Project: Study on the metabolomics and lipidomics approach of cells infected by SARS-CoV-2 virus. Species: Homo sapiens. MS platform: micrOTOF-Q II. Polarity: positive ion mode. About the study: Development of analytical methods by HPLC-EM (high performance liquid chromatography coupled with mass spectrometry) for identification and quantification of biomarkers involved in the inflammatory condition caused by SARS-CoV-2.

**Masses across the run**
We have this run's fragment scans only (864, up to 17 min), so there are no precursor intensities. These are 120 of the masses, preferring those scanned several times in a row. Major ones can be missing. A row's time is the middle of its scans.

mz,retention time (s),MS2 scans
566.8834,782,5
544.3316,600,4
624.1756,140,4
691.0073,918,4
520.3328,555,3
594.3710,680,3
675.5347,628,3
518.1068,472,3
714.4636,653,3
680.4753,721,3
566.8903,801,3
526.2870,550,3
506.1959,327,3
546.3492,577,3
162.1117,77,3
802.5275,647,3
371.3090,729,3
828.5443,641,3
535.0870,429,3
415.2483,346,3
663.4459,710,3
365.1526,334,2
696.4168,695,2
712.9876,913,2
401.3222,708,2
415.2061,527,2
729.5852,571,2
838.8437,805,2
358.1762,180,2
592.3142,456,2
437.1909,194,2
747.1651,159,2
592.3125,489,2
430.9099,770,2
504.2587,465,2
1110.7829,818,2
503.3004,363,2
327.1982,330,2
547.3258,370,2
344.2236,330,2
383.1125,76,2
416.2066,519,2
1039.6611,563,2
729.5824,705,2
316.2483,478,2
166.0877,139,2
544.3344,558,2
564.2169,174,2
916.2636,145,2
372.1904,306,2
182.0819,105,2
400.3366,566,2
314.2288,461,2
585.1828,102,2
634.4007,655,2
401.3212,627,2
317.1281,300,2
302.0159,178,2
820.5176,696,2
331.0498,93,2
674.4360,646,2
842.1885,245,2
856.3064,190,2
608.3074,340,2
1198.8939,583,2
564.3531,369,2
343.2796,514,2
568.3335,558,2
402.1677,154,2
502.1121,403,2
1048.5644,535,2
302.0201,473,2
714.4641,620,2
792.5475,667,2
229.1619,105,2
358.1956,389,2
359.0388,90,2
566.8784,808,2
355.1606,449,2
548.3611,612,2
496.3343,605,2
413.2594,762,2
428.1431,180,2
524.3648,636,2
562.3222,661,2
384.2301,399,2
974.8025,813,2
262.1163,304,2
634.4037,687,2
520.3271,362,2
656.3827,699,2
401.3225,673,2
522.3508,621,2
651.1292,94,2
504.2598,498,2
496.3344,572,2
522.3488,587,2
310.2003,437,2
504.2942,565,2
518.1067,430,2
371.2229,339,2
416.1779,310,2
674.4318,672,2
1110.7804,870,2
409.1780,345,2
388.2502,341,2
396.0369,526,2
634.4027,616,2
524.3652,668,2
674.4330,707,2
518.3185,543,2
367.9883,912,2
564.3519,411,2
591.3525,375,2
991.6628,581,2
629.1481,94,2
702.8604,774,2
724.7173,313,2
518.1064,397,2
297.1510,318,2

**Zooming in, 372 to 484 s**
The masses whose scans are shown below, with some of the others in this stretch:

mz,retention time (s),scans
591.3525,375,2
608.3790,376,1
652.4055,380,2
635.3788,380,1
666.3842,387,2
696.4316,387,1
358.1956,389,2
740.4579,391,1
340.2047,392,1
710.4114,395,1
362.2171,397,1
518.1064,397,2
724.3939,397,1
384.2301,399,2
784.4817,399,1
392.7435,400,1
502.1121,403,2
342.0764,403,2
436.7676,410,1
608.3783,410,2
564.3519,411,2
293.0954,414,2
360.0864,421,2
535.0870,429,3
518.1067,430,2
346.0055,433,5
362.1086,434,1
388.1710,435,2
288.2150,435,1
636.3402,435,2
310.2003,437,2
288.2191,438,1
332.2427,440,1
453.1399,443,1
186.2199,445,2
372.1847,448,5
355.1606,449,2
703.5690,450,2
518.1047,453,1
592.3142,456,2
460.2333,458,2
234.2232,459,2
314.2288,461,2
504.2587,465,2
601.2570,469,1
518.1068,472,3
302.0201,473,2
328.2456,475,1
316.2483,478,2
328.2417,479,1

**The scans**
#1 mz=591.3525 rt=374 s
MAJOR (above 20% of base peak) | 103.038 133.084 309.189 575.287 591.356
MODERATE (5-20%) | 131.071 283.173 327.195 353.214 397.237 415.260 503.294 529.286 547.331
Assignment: Best ion formula, uncertain: C26H55O14+.

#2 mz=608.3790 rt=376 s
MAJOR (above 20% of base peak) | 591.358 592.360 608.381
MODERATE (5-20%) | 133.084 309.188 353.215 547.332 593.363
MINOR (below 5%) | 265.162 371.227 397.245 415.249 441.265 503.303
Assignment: Likely HO-PEG13-OH, OCCOCCOCCOCCOCCOCCOCCOCCOCCOCCOCCOCCOCCO (C26H54O14, [M+NH4]+). Estimated probability 0.75.
Structure candidates for C26H54O14 [M+NH4]+, most likely first: HO-PEG13-OH, OCCOCCOCCOCCOCCOCCOCCOCCOCCOCCOCCOCCOCCO 0.75 | other 0.25
Peak formulas, by exact mass: 309.188 C14H29O7+ (piece *CCOCCOCCOCCOCCOCCOCCO) | 547.332 C24H51O13+ (piece *OCCOCCOCCOCCOCCOCCOCCOCCOCCOCCOCCOCCO) | 591.358 C26H55O14+ | 608.381 precursor

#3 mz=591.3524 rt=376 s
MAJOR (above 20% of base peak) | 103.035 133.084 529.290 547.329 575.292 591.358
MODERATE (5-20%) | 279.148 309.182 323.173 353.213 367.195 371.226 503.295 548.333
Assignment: Elutes with scan 2, and the two masses fit one molecule, C26H54O14, as [M+NH4]+ there and [M+H]+ here. So this ion is probably C26H55O14+.

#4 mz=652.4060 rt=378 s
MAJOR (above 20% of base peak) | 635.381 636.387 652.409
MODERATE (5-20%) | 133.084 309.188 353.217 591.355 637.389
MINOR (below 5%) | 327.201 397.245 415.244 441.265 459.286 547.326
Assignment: Best ion formula, uncertain: C28H62NO15+. This spectrum alone may not be enough to confirm it. Estimated probability 0.73.
Structure candidates for C28H58O15 [M+NH4]+, most likely first: HO-PEG14-OH, OCCOCCOCCOCCOCCOCCOCCOCCOCCOCCOCCOCCOCCOCCO 0.49 | other 0.51
Peak formulas, by exact mass: 309.188 C14H29O7+ | 591.355 C26H55O14+ | 635.381 C28H59O15+ | 652.409 precursor

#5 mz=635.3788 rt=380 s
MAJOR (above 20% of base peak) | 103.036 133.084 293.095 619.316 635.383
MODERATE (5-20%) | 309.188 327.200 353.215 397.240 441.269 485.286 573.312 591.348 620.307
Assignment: Ion formula C28H59O15+; adduct and structure open. Another ion of the same compound would help confirm this.

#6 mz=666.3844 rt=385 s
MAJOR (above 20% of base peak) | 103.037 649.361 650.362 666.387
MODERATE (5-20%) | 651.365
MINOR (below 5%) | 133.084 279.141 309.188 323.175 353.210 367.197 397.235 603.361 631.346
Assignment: Best ion formula, uncertain: C28H60NO16+. Estimated probability 0.53.
Peak formulas, by exact mass: 133.084 C6H13O3+ | 279.141 C12H23O7+ | 309.188 C14H29O7+ | 353.210 C23H29O3+ | 649.361 C28H57O16+ | 666.387 precursor

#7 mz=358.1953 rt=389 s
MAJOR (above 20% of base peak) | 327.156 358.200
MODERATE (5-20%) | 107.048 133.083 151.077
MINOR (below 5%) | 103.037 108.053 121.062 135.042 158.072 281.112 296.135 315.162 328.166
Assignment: Best ion formula, uncertain: C21H28NO4+. Estimated probability 0.87.
Peak formulas, by exact mass: 107.048 C7H7O+ | 135.042 C8H7O2+ | 158.072 C11H10O+• | 327.156 C20H23O4+ | 328.166 C20H24O4+• | 358.200 precursor

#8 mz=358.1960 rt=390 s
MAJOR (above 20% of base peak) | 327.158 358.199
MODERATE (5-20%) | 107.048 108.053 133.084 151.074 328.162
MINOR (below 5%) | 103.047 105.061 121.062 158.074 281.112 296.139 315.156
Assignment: Best ion formula, uncertain: C21H28NO4+. Estimated probability 0.87.
Peak formulas, by exact mass: 107.048 C7H7O+ | 151.074 C9H11O2+ | 296.139 C19H20O3+• | 315.156 C19H23O4+ | 327.158 C20H23O4+ | 358.199 precursor

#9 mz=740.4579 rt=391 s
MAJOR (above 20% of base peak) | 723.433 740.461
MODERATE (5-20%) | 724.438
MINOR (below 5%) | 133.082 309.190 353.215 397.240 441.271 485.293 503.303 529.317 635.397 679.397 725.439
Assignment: Tentatively HO-PEG16-OH, OCCOCCOCCOCCOCCOCCOCCOCCOCCOCCOCCOCCOCCOCCOCCOCCO (C32H66O17, [M+NH4]+). Estimated probability 0.51.
Structure candidates for C32H66O17 [M+NH4]+, most likely first: HO-PEG16-OH, OCCOCCOCCOCCOCCOCCOCCOCCOCCOCCOCCOCCOCCOCCOCCOCCO 0.51 | other 0.49
Peak formulas, by exact mass: 353.215 C16H33O8+ | 723.433 C32H67O17+ | 740.461 precursor

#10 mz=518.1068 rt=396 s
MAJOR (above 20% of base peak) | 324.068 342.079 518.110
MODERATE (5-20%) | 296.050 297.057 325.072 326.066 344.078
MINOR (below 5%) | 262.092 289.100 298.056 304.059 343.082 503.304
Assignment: [M+H]+ of C24H21ClFN3O7; a weak lead is 1-hydroxymidazolam beta-glucuronide, O=C(O)C1OC(OCc2ncc3n2-c2ccc(Cl)cc2C(c2ccccc2F)=NC3)C(O)C(O)C1O or something close to it. Estimated probability 0.65. Likely class: Benzodiazepines.
Peak formulas, by exact mass: 262.092 C10H16NO7+ | 297.057 C17H11ClFN2+ | 298.056 C12H13ClN3O4+ | 324.068 C18H12ClFN3+ | 342.079 C18H14ClFN3O+ | 518.110 precursor

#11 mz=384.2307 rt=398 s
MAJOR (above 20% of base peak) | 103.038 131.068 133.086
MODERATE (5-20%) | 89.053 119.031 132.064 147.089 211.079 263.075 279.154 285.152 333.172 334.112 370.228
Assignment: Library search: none. Formula: undetermined. Fragments with one fitting formula: 133.086 C6H13O3+, 132.064 C5H10NO3+, 103.038 C4H7O3+.

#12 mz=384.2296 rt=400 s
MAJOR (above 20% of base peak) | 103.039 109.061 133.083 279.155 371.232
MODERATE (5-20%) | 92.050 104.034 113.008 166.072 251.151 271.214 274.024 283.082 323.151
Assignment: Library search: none. Formula: undetermined. Fragments with one fitting formula: 104.034 C3H6NO3+, 103.039 C4H7O3+.

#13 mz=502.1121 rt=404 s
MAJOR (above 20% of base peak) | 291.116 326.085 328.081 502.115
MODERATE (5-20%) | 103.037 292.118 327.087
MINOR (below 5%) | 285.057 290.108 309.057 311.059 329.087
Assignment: Tentatively Cc1n2c(c[n+]1C1OC(C(=O)[O-])C(O)C(O)C1O)CN=C(c1ccccc1F)c1cc(Cl)ccc1-2 (C24H21ClFN3O6, [M+H]+). Estimated probability 0.68.
Structure candidates for C24H21ClFN3O6 [M+H]+, most likely first: Cc1n2c(c[n+]1C1OC(C(=O)[O-])C(O)C(O)C1O)CN=C(c1ccccc1F)c1cc(Cl)ccc1-2 0.68 | other 0.32
Peak formulas, by exact mass: 285.057 C16H11ClFN2+ | 502.115 precursor

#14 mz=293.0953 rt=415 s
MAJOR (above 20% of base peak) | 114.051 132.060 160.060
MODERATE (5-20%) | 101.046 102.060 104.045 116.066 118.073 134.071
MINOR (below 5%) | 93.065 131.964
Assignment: Ion formula C10H17N2O8+; adduct and structure open. Some main peaks are unassigned, so the spectrum may be mixed.

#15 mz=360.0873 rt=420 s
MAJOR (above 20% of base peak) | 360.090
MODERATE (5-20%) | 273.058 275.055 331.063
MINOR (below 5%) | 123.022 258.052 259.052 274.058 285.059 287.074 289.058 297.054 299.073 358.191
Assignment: Best ion formula, uncertain: C12H19NNaO10+. Estimated probability 0.60.
Peak formulas, by exact mass: 273.058 C11H13O8+ | 285.059 C12H13O8+ | 299.073 C11H16NaO8+ | 331.063 C11H16NaO10+ | 360.090 precursor

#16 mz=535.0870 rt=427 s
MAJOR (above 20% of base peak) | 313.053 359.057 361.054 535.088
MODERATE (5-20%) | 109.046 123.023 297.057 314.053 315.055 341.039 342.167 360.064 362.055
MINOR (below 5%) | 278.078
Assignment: Best ion formula, uncertain: C24H21ClFN2O9+. Estimated probability 0.69.
Peak formulas, by exact mass: 359.057 C18H13ClFN2O3+ | 535.088 precursor

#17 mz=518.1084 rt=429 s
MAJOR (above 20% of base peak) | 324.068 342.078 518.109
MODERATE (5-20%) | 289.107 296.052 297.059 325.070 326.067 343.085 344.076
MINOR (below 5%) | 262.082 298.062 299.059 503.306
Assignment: [M+H]+ of C24H21ClFN3O7; a weak lead is 1-hydroxymidazolam beta-glucuronide, O=C(O)C1OC(OCc2ncc3n2-c2ccc(Cl)cc2C(c2ccccc2F)=NC3)C(O)C(O)C1O or something close to it. Estimated probability 0.64. Likely class: Benzodiazepines.
Peak formulas, by exact mass: 297.059 C17H11ClFN2+ | 324.068 C18H12ClFN3+ | 518.109 precursor

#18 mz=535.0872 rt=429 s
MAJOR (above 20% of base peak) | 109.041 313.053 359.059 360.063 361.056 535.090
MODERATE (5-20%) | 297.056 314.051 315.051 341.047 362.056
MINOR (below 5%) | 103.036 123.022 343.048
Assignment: Best ion formula, uncertain: C24H21ClFN2O9+. Estimated probability 0.69.
Peak formulas, by exact mass: 297.056 C17H11ClFN2+ | 359.059 C18H13ClFN2O3+ | 535.090 precursor

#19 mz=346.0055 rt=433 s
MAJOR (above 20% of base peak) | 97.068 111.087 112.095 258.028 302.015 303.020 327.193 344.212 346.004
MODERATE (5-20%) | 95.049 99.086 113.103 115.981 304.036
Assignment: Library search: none. Formula: undetermined. Fragments with one fitting formula: 95.049 C6H7O+.

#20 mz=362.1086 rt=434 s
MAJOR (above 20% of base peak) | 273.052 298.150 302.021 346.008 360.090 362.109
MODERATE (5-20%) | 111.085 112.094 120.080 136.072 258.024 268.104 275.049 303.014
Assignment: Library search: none. Formula: undetermined. Fragments with one fitting formula: 120.080 C8H10N+.

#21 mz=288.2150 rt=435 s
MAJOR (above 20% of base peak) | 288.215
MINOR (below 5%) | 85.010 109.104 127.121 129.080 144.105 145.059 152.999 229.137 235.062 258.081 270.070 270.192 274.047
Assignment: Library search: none. Formula: undetermined. Fragments with one fitting formula: 127.121 C7H15N2+.

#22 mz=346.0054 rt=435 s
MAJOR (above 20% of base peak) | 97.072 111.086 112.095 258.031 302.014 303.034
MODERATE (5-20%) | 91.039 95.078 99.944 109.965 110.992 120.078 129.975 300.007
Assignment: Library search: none. Formula: undetermined. Fragments with one fitting formula: 91.039 C3H7O3+.

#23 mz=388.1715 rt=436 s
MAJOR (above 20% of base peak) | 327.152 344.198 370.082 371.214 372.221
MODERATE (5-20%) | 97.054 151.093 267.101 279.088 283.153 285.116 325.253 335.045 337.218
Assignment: Best ion formula, uncertain: C21H26NO6+. Some main peaks are unassigned, so the spectrum may be mixed.

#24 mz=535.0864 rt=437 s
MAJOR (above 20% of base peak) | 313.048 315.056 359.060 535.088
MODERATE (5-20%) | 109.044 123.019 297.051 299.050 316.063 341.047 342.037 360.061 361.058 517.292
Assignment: Best ion formula, uncertain: C24H21ClFN2O9+. Estimated probability 0.69.
Peak formulas, by exact mass: 109.044 C7H6F+ | 535.088 precursor

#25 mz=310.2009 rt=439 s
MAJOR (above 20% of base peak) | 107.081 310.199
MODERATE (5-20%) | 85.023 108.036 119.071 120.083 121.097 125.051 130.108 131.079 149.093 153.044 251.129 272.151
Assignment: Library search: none. Formula: undetermined. Neutral losses: C3H9N to 251.129. Fragments with one fitting formula: 107.081 C3H11N2O2+.

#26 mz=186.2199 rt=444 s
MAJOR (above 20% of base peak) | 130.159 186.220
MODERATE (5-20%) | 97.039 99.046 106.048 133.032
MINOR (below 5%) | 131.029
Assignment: Ion formula C12H28N+; adduct and structure open. Estimated probability 1.00. Likely class: Organonitrogen compounds.
Peak formulas, by exact mass: 130.159 C8H20N+ | 186.220 precursor

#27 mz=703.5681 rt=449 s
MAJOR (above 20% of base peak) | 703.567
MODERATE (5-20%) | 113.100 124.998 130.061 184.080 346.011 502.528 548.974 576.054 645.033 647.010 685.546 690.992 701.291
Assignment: Best ion formula, uncertain: C39H80N2O6P+.

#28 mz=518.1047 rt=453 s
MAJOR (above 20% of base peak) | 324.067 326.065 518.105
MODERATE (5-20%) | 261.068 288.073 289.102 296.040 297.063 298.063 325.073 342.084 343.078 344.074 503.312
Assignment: [M+H]+ of C24H21ClFN3O7; a weak lead is 1-hydroxymidazolam beta-glucuronide, O=C(O)C1OC(OCc2ncc3n2-c2ccc(Cl)cc2C(c2ccccc2F)=NC3)C(O)C(O)C1O or something close to it. Estimated probability 0.60.
Peak formulas, by exact mass: 296.040 C12H11ClN3O4+ | 324.067 C18H12ClFN3+ | 344.074 C17H14NO7+ | 518.105 precursor

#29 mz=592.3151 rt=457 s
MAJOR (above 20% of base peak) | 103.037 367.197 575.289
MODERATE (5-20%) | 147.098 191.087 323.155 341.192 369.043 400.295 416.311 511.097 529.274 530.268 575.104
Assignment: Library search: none. Formula: undetermined. Neutral losses: NH3 to 575.289.

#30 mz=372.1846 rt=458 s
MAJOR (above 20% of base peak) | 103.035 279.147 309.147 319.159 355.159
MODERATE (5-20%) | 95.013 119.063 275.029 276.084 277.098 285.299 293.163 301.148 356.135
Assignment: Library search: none. Formula: undetermined. Neutral losses: NH3 to 355.159. Fragments with one fitting formula: 95.013 C5H3O2+.

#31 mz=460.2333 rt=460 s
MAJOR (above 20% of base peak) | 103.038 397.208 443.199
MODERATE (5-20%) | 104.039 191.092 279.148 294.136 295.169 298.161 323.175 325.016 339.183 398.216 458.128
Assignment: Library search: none. Formula: undetermined. Fragments with one fitting formula: 103.038 C4H7O3+.

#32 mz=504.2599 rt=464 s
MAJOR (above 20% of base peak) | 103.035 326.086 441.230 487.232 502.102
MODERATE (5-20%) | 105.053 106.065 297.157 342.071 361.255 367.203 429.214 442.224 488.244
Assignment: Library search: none. Formula: undetermined. Neutral losses: NH3 to 487.232. Fragments with one fitting formula: 106.065 C7H8N+.

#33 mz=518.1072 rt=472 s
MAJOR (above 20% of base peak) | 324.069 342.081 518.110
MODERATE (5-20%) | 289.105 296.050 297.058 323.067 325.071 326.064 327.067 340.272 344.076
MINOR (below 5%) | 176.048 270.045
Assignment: Ion C24H22ClFN3O7+, likely [M+H]+ of C24H21ClFN3O7; structure open. Estimated probability 0.85.
Structure candidates for C24H21ClFN3O7 [M+H]+, most likely first: 1-hydroxymidazolam beta-glucuronide, O=C(O)C1OC(OCc2ncc3n2-c2ccc(Cl)cc2C(c2ccccc2F)=NC3)C(O)C(O)C1O 0.38 | 4-hydroxymidazolam beta-glucuronide, Cc1ncc2n1-c1ccc(Cl)cc1C(c1ccccc1F)=NC2OC1OC(C(=O)O)C(O)C(O)C1O 0.23 | O=C(O)C1OC(OCc2cnc3n2-c2ccc(Cl)cc2C(c2ccccc2F)=NC3)C(O)C(O)C1O 0.14 | other 0.25
Peak formulas, by exact mass: 297.058 C17H11ClFN2+ | 324.069 C18H12ClFN3+ | 342.081 C14H17ClN3O5+ | 518.110 precursor

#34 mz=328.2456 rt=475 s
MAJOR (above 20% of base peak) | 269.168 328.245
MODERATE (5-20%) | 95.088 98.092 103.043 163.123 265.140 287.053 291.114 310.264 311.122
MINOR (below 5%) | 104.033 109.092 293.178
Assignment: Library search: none. Formula: undetermined. Fragments with one fitting formula: 104.033 C3H6NO3+.

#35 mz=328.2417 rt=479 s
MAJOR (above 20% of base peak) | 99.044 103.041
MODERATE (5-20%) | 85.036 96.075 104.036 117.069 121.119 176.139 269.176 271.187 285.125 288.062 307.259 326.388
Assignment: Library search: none. Formula: undetermined. Fragments with one fitting formula: 117.069 C9H9+, 99.044 C5H7O2+.

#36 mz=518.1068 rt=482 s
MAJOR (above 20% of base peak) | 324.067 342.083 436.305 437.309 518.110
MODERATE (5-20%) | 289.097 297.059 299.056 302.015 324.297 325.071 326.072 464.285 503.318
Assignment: Best ion formula, uncertain: C24H22ClFN3O7+.

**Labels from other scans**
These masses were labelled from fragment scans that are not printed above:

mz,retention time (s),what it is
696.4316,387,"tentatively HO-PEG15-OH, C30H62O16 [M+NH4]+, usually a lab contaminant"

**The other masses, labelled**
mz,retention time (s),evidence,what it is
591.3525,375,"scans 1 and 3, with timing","probably [M+H]+ of the molecule that gives 608.3790 (likely HO-PEG13-OH), usually a lab contaminant"
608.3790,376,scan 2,"likely HO-PEG13-OH, C26H54O14 [M+NH4]+, usually a lab contaminant"
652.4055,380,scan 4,"tentatively C28H62NO15+, in a PEG-type series, so probably a contaminant"
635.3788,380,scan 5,probably C28H59O15+
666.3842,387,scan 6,tentatively C28H60NO16+
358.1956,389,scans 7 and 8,tentatively C21H28NO4+
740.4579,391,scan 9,"tentatively HO-PEG16-OH, C32H66O17 [M+NH4]+, usually a lab contaminant"
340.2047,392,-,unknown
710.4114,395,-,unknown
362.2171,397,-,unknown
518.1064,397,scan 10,"tentatively 1-hydroxymidazolam beta-glucuronide or an isomer, C24H21ClFN3O7 [M+H]+"
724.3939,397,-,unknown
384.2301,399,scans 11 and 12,unknown
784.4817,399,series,"probably an ethoxylated polymer, in a series with steps of C2H4O"
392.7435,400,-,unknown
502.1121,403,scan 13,"tentatively Cc1n2c(c[n+]1C1OC(C(=O)[O-])C(O)C(O)C1O)CN=C(c1ccccc1F)c1cc(Cl)ccc1-2, C24H21ClFN3O6 [M+H]+"
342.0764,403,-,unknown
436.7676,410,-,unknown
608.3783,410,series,"probably an ethoxylated polymer, in a series with steps of C2H4O"
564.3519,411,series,"probably an ethoxylated polymer, in a series with steps of C2H4O"
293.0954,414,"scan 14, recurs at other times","probably C10H17N2O8+ (the spectrum may be mixed) (perhaps background, or a peak's tail)"
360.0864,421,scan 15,tentatively C12H19NNaO10+
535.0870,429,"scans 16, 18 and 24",tentatively C24H21ClFN2O9+
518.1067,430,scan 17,"tentatively 1-hydroxymidazolam beta-glucuronide or an isomer, C24H21ClFN3O7 [M+H]+"
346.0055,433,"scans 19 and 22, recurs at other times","unknown (perhaps background, or a peak's tail)"
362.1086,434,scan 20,unknown
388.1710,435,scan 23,tentatively C21H26NO6+ (the spectrum may be mixed)
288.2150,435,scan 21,unknown
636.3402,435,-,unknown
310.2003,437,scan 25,unknown
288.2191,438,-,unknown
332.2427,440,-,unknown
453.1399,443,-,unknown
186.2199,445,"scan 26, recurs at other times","C12H28N+ (perhaps background, or a peak's tail)"
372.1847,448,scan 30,unknown
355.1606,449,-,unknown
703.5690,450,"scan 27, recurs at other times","tentatively C39H80N2O6P+ (perhaps background, or a peak's tail)"
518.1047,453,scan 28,"tentatively 1-hydroxymidazolam beta-glucuronide or an isomer, C24H21ClFN3O7 [M+H]+"
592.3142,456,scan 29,unknown
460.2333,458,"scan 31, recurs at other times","unknown (perhaps background, or a peak's tail)"
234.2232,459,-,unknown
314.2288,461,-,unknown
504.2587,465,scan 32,unknown
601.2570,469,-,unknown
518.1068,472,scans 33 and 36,probably C24H21ClFN3O7 [M+H]+
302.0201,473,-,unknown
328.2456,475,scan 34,unknown
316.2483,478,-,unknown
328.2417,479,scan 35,unknown

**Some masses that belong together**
- At 376 s, 2 masses probably come from one molecule, likely HO-PEG13-OH (C26H54O14), usually a lab contaminant: 608.3790 [M+NH4]+ and 591.3525 [M+H]+.